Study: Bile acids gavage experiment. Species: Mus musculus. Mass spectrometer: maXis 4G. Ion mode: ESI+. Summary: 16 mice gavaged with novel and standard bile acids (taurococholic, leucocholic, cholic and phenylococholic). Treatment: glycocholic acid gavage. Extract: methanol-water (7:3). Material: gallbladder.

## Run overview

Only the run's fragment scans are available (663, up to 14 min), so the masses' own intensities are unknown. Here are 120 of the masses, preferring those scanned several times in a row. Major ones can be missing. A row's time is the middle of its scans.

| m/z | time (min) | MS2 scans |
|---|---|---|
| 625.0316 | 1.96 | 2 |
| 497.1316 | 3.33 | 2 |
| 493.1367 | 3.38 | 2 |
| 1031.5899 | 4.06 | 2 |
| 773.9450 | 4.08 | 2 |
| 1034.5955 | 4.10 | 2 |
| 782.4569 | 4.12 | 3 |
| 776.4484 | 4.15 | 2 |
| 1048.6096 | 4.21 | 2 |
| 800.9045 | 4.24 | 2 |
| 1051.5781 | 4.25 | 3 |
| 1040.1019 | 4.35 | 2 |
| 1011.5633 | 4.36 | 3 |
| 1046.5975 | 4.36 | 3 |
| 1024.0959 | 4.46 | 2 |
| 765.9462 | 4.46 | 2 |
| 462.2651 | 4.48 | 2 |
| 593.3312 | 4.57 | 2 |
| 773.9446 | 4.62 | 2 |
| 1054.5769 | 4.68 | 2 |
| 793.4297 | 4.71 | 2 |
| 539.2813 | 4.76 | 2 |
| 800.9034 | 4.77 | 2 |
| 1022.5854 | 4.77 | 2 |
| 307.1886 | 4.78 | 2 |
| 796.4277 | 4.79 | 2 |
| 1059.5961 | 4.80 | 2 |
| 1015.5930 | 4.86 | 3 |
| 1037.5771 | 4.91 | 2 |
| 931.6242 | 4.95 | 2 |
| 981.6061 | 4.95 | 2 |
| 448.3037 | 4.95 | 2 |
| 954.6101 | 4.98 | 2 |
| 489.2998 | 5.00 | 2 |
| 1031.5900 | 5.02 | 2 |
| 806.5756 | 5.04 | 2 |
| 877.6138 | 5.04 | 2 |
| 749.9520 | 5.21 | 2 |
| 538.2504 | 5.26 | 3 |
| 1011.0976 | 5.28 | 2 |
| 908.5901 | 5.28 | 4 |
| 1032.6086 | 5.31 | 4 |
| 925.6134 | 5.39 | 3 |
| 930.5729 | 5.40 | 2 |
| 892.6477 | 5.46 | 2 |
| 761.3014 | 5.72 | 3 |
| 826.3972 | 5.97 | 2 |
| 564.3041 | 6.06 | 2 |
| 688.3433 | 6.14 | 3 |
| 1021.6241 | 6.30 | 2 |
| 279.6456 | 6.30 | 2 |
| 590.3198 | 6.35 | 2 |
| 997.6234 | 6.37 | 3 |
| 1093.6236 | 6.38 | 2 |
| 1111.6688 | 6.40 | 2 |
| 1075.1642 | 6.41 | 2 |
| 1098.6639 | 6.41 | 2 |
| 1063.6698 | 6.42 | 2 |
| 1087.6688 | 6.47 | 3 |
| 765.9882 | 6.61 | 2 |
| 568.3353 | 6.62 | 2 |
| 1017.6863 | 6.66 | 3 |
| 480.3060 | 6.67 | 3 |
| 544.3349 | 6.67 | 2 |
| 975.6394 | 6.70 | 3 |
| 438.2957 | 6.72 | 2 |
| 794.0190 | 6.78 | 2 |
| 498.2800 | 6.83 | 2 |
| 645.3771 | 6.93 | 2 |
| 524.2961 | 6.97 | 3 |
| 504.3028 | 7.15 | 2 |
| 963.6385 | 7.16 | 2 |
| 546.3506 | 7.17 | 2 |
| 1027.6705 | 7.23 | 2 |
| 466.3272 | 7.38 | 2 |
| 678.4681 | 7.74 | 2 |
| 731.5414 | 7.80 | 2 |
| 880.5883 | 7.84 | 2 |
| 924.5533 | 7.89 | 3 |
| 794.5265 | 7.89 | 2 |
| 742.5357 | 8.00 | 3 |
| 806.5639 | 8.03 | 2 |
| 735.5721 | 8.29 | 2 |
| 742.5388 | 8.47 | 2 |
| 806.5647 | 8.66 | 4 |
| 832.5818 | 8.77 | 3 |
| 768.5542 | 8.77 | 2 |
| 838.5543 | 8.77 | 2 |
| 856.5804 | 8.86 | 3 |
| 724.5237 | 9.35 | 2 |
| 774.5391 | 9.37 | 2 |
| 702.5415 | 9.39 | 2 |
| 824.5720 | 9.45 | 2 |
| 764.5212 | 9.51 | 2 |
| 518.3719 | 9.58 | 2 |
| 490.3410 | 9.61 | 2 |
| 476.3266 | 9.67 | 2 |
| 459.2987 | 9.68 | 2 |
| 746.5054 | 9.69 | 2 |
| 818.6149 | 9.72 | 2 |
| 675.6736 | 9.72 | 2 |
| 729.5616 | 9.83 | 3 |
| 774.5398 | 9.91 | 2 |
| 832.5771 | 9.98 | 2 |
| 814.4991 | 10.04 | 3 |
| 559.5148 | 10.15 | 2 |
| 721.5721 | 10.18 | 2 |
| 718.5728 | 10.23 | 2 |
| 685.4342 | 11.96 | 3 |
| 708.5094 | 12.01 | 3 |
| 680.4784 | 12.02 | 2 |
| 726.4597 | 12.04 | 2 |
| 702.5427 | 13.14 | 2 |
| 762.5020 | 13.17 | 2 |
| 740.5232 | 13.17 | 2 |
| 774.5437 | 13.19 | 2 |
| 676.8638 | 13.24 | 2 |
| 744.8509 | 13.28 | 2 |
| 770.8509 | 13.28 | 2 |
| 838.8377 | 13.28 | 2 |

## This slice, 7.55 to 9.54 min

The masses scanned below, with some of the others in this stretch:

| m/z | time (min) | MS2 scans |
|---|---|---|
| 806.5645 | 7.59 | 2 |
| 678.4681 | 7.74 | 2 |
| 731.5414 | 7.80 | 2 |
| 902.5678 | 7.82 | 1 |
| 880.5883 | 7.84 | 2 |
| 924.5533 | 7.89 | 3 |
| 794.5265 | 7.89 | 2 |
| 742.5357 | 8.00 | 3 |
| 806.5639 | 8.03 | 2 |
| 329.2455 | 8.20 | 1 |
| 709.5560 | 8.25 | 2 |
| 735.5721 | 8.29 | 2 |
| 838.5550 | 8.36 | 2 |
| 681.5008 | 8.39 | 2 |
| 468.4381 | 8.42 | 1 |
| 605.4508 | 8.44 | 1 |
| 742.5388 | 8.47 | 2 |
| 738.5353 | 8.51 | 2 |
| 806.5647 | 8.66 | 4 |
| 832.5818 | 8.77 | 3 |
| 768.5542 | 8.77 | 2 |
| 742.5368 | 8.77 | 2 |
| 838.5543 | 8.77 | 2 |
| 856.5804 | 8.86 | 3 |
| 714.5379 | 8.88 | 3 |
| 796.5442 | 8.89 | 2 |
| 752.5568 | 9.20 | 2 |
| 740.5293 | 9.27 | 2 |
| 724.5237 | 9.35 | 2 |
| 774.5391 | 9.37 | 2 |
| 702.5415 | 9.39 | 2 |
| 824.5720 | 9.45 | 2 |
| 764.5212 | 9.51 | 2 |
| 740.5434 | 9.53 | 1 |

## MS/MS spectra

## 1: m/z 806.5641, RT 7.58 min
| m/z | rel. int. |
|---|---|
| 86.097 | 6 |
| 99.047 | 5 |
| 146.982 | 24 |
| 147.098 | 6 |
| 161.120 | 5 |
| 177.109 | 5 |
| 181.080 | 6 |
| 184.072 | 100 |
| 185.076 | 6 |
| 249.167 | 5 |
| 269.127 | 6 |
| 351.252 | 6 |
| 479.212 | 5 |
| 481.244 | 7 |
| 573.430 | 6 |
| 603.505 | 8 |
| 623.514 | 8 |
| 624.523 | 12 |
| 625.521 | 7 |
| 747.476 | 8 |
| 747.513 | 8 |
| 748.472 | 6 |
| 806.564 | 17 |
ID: [M+H]+ of PC 38:6, C46H80NO8P.
Assigned peaks: 806.564 precursor | 351.252 C21H35O4+ | 86.097 C5H12N+

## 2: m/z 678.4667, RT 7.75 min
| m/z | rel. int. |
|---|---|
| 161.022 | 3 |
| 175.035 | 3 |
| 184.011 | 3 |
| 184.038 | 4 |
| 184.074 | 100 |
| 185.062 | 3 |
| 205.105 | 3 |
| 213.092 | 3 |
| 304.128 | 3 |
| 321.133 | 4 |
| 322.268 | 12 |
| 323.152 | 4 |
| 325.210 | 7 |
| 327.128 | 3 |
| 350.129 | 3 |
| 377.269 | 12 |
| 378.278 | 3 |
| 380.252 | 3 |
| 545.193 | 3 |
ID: Ion formula probably C35H69NO9P+. Likely class: Glycerophospholipids.

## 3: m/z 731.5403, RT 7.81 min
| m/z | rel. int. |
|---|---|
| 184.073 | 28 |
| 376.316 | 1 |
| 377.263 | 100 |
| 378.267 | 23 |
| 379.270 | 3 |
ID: Composition C42H76NaO8+; not identified further.
Assigned peaks: 377.263 C21H38NaO4+

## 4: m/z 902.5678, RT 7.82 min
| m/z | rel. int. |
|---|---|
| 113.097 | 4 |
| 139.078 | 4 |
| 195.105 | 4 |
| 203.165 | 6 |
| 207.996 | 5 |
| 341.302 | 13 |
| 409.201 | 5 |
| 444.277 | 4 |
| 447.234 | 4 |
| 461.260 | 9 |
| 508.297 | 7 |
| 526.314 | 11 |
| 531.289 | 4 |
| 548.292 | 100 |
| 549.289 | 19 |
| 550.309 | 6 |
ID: Ion formula probably C47H85NO13P+. A better scan would help confirm this.
Assigned peaks: 531.289 C23H48O11P+ | 526.314 C24H49NO9P+ | 409.201 C25H29O5+

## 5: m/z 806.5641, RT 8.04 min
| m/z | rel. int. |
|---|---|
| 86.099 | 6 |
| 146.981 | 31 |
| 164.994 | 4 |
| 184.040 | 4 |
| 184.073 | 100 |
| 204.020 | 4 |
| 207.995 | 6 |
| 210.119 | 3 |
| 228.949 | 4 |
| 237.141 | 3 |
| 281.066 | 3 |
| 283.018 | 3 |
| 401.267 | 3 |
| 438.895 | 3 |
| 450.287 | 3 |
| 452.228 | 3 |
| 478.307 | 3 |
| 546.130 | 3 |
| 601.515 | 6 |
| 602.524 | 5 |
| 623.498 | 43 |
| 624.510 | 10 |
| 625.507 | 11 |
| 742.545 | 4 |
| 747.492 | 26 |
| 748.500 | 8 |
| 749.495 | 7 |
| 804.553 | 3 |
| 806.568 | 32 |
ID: Likely formula C46H80NO8P ([M+H]+, ion C46H81NO8P+). Likely class: Glycerophospholipids.
Assigned peaks: 806.568 precursor | 747.492 C43H72O8P+ (loss of C3H9N) | 602.524 C35H73NO4P+ | 601.515 C39H69O4+ | 164.994 C4H6O5P+

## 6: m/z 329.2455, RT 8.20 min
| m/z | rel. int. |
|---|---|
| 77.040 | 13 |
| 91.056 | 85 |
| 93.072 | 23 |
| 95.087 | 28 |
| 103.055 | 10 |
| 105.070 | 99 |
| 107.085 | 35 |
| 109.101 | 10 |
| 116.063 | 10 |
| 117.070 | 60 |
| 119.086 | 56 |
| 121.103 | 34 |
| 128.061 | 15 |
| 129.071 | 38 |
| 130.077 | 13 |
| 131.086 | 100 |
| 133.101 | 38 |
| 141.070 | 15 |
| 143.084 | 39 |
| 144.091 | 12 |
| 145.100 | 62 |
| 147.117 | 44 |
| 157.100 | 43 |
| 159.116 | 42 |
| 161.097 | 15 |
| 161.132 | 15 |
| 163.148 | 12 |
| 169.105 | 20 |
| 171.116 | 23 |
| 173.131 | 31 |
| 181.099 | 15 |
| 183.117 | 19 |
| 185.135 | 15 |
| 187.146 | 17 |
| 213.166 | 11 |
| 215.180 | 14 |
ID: Composition C22H33O2+; not identified further.
Assigned peaks: 215.180 C16H23+ | 183.117 C14H15+ | 173.131 C13H17+ | 171.116 C13H15+ | 163.148 C12H19+ | 161.132 C12H17+ | 159.116 C12H15+ | 157.100 C12H13+ | 147.117 C11H15+ | 145.100 C11H13+ | 143.084 C11H11+ | 141.070 C11H9+ | 133.101 C10H13+ | 131.086 C10H11+ | 130.077 C10H10+• | 128.061 C10H8+• | 117.070 C9H9+ | 116.063 C9H8+• | 109.101 C8H13+ | 107.085 C8H11+ | 105.070 C8H9+ | 103.055 C8H7+

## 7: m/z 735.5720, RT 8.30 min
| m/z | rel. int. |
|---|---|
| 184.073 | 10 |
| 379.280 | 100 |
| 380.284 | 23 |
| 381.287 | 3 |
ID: Composition C42H80NaO8+; not identified further. Likely class: Glycerolipids.
Assigned peaks: 379.280 C21H40NaO4+

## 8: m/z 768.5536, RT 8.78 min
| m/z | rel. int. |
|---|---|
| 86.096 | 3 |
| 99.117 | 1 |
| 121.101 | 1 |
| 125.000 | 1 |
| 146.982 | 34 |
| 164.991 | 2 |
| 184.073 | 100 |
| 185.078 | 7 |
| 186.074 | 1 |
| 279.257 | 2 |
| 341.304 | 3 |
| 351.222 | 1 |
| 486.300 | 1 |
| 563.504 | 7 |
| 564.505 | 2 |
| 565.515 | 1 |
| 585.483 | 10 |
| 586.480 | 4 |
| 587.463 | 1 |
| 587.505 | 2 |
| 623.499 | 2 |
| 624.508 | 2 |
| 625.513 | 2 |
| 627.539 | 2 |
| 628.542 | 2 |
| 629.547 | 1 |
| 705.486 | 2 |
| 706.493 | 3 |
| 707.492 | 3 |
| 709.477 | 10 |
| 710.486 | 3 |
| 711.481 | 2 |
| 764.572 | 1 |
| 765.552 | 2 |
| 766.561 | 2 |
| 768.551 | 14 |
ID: Ion formula probably C43H79NO8P+.
Assigned peaks: 768.551 precursor | 709.477 C40H70O8P+ (loss of C3H9N) | 563.504 C36H67O4+

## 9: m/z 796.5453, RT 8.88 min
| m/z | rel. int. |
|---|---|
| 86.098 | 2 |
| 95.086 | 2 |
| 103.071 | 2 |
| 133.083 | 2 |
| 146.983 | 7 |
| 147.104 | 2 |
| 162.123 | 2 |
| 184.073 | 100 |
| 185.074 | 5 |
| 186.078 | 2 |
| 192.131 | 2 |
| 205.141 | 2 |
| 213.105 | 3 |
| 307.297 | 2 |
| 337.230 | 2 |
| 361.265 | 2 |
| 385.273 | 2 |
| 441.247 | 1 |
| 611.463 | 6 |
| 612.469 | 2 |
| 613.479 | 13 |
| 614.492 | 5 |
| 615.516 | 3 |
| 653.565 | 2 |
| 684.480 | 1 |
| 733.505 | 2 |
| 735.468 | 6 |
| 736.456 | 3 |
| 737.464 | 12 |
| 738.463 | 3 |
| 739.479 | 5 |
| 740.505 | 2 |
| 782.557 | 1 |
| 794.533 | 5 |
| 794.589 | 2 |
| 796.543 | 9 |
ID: Ion formula probably C42H80NNaO9P+.
Assigned peaks: 796.543 precursor | 146.983 C4H4O4P+

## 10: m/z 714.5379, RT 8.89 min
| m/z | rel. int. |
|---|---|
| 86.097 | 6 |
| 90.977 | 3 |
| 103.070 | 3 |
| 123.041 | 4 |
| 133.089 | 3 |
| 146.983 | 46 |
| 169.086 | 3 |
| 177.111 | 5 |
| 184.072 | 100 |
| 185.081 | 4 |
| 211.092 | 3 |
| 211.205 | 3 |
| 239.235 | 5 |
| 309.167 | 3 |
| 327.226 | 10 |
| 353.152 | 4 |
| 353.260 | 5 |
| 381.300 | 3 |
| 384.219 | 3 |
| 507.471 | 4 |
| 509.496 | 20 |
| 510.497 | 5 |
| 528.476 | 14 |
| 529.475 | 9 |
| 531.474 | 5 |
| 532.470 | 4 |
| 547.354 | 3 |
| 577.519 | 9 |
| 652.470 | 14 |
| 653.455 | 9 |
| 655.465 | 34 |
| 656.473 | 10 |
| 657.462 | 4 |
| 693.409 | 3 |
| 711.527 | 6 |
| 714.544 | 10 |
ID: A weak lead: PC O-32:3, C40H76NO7P, [M+H]+.
Assigned peaks: 656.473 C37H69O7P+• | 655.465 C37H68O7P+ (loss of C3H9N) | 652.470 C37H67NO6P+ | 577.519 C37H69O4+ | 532.470 C34H62NO3+ | 531.474 C35H63O3+ | 528.476 C35H62NO2+ | 509.496 C36H63N+• | 185.081 C9H13O4+ | 146.983 C4H4O4P+ | 86.097 C5H12N+

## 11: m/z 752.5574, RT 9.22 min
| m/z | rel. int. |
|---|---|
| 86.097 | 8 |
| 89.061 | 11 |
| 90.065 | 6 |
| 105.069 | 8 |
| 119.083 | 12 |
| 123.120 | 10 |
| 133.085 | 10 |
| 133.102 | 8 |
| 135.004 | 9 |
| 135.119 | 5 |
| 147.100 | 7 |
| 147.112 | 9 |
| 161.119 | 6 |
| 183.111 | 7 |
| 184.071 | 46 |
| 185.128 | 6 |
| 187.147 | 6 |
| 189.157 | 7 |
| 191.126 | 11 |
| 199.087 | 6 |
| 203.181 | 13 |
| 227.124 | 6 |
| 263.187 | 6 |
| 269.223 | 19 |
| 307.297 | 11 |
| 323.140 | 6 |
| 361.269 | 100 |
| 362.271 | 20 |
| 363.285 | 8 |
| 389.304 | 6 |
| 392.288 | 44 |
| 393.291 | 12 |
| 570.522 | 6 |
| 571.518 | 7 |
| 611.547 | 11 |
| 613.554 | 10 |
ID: Composition C43H79NO7P+; not identified further.

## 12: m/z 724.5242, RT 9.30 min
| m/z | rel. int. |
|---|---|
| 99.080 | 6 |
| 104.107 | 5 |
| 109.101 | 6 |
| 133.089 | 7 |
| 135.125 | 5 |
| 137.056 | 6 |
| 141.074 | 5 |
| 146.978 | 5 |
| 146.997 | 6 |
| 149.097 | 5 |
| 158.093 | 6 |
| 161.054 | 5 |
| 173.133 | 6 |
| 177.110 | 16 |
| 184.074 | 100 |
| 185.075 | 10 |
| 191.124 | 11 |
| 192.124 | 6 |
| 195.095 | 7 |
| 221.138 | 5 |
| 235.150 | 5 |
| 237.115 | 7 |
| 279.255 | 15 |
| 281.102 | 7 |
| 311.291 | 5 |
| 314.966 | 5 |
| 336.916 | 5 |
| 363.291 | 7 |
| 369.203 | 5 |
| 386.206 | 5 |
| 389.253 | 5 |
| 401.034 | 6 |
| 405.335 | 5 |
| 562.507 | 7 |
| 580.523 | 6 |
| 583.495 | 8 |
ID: Composition C41H75NO7P+; not identified further. A better scan would help confirm this.

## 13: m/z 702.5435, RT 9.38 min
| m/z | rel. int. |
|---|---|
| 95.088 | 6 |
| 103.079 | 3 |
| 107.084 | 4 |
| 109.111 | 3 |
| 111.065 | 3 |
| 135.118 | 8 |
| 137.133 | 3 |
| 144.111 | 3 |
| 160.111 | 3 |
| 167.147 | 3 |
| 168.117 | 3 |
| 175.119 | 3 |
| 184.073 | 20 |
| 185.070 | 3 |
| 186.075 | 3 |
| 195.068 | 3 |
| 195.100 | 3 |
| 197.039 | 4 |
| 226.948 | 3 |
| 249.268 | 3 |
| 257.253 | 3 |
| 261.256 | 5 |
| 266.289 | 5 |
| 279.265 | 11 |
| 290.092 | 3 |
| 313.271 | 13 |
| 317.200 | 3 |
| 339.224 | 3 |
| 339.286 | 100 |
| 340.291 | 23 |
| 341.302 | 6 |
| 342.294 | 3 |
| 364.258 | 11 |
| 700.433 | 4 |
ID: Composition C39H77NO7P+; not identified further. A better scan would help confirm this.

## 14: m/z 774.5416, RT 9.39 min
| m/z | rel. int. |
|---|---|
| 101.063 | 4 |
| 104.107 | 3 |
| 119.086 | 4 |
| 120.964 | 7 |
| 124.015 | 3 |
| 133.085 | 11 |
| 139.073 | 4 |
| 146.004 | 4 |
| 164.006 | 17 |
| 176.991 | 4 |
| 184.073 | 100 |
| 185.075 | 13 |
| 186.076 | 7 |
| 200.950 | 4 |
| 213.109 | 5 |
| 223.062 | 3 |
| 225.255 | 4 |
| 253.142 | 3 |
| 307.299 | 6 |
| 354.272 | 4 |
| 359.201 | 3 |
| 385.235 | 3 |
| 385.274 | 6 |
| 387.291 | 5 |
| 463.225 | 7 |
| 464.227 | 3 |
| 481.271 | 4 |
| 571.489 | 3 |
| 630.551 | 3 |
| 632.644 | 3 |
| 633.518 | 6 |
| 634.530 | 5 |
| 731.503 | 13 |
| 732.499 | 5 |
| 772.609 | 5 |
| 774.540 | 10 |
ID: Ion formula probably C45H77NO7P+. A better scan would help confirm this.
Assigned peaks: 774.540 precursor | 731.503 C43H72O7P+ (loss of C2H5N) | 634.530 C39H73NO3P+ | 463.225 C25H36O6P+ | 385.274 C25H37O3+ | 307.299 C21H39O+

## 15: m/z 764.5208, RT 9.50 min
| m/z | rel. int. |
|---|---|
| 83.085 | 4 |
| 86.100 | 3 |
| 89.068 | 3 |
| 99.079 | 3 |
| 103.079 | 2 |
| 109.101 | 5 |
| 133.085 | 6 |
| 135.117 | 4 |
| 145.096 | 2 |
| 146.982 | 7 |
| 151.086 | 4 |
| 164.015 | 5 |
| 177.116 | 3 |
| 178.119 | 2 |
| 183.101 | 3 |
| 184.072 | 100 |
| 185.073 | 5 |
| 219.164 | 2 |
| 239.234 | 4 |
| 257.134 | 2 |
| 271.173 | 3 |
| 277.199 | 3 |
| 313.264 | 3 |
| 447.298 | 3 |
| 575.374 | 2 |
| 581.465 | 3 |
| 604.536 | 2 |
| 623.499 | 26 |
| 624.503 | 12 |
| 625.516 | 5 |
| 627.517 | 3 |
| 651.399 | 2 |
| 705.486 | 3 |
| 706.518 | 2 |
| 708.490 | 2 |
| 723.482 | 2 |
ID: Composition C43H75NO8P+; not identified further. Likely class: Glycerophospholipids.
Assigned peaks: 625.516 C41H69O4+ | 109.101 C8H13+ | 83.085 C6H11+

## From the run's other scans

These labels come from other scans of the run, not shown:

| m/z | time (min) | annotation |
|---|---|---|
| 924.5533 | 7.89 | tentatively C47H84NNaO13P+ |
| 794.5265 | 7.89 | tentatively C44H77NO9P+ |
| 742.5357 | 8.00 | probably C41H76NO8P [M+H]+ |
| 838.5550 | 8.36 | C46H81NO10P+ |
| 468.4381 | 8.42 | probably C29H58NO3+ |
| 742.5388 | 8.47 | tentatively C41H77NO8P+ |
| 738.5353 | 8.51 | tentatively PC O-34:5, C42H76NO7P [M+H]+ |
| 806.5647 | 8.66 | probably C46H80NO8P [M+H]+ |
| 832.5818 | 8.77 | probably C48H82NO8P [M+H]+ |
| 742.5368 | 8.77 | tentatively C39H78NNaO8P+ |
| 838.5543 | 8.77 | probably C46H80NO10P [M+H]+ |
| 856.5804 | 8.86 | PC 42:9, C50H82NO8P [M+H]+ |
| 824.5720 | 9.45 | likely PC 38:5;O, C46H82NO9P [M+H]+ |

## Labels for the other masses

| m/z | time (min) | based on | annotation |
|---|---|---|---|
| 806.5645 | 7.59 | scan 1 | PC 38:6, C46H80NO8P [M+H]+ |
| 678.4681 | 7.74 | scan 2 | tentatively C35H69NO9P+ |
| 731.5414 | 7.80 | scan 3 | C42H76NaO8+ |
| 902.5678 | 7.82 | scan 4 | tentatively C47H85NO13P+ |
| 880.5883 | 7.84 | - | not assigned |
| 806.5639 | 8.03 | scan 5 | probably C46H80NO8P [M+H]+ |
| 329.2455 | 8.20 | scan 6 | C22H33O2+ |
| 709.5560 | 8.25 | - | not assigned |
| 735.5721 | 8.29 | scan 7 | C42H80NaO8+ |
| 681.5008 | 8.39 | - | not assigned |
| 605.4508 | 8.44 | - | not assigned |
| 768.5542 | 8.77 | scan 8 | tentatively C43H79NO8P+ |
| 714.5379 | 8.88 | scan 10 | tentatively PC O-32:3, C40H76NO7P [M+H]+ |
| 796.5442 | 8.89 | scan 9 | tentatively C42H80NNaO9P+ |
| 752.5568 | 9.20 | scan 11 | probably C43H79NO7P+ |
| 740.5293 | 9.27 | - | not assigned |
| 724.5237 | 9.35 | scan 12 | probably C41H75NO7P+ |
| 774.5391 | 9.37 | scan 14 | tentatively C45H77NO7P+ |
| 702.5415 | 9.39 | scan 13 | probably C39H77NO7P+ |
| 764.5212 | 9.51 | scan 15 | C43H75NO8P+ |
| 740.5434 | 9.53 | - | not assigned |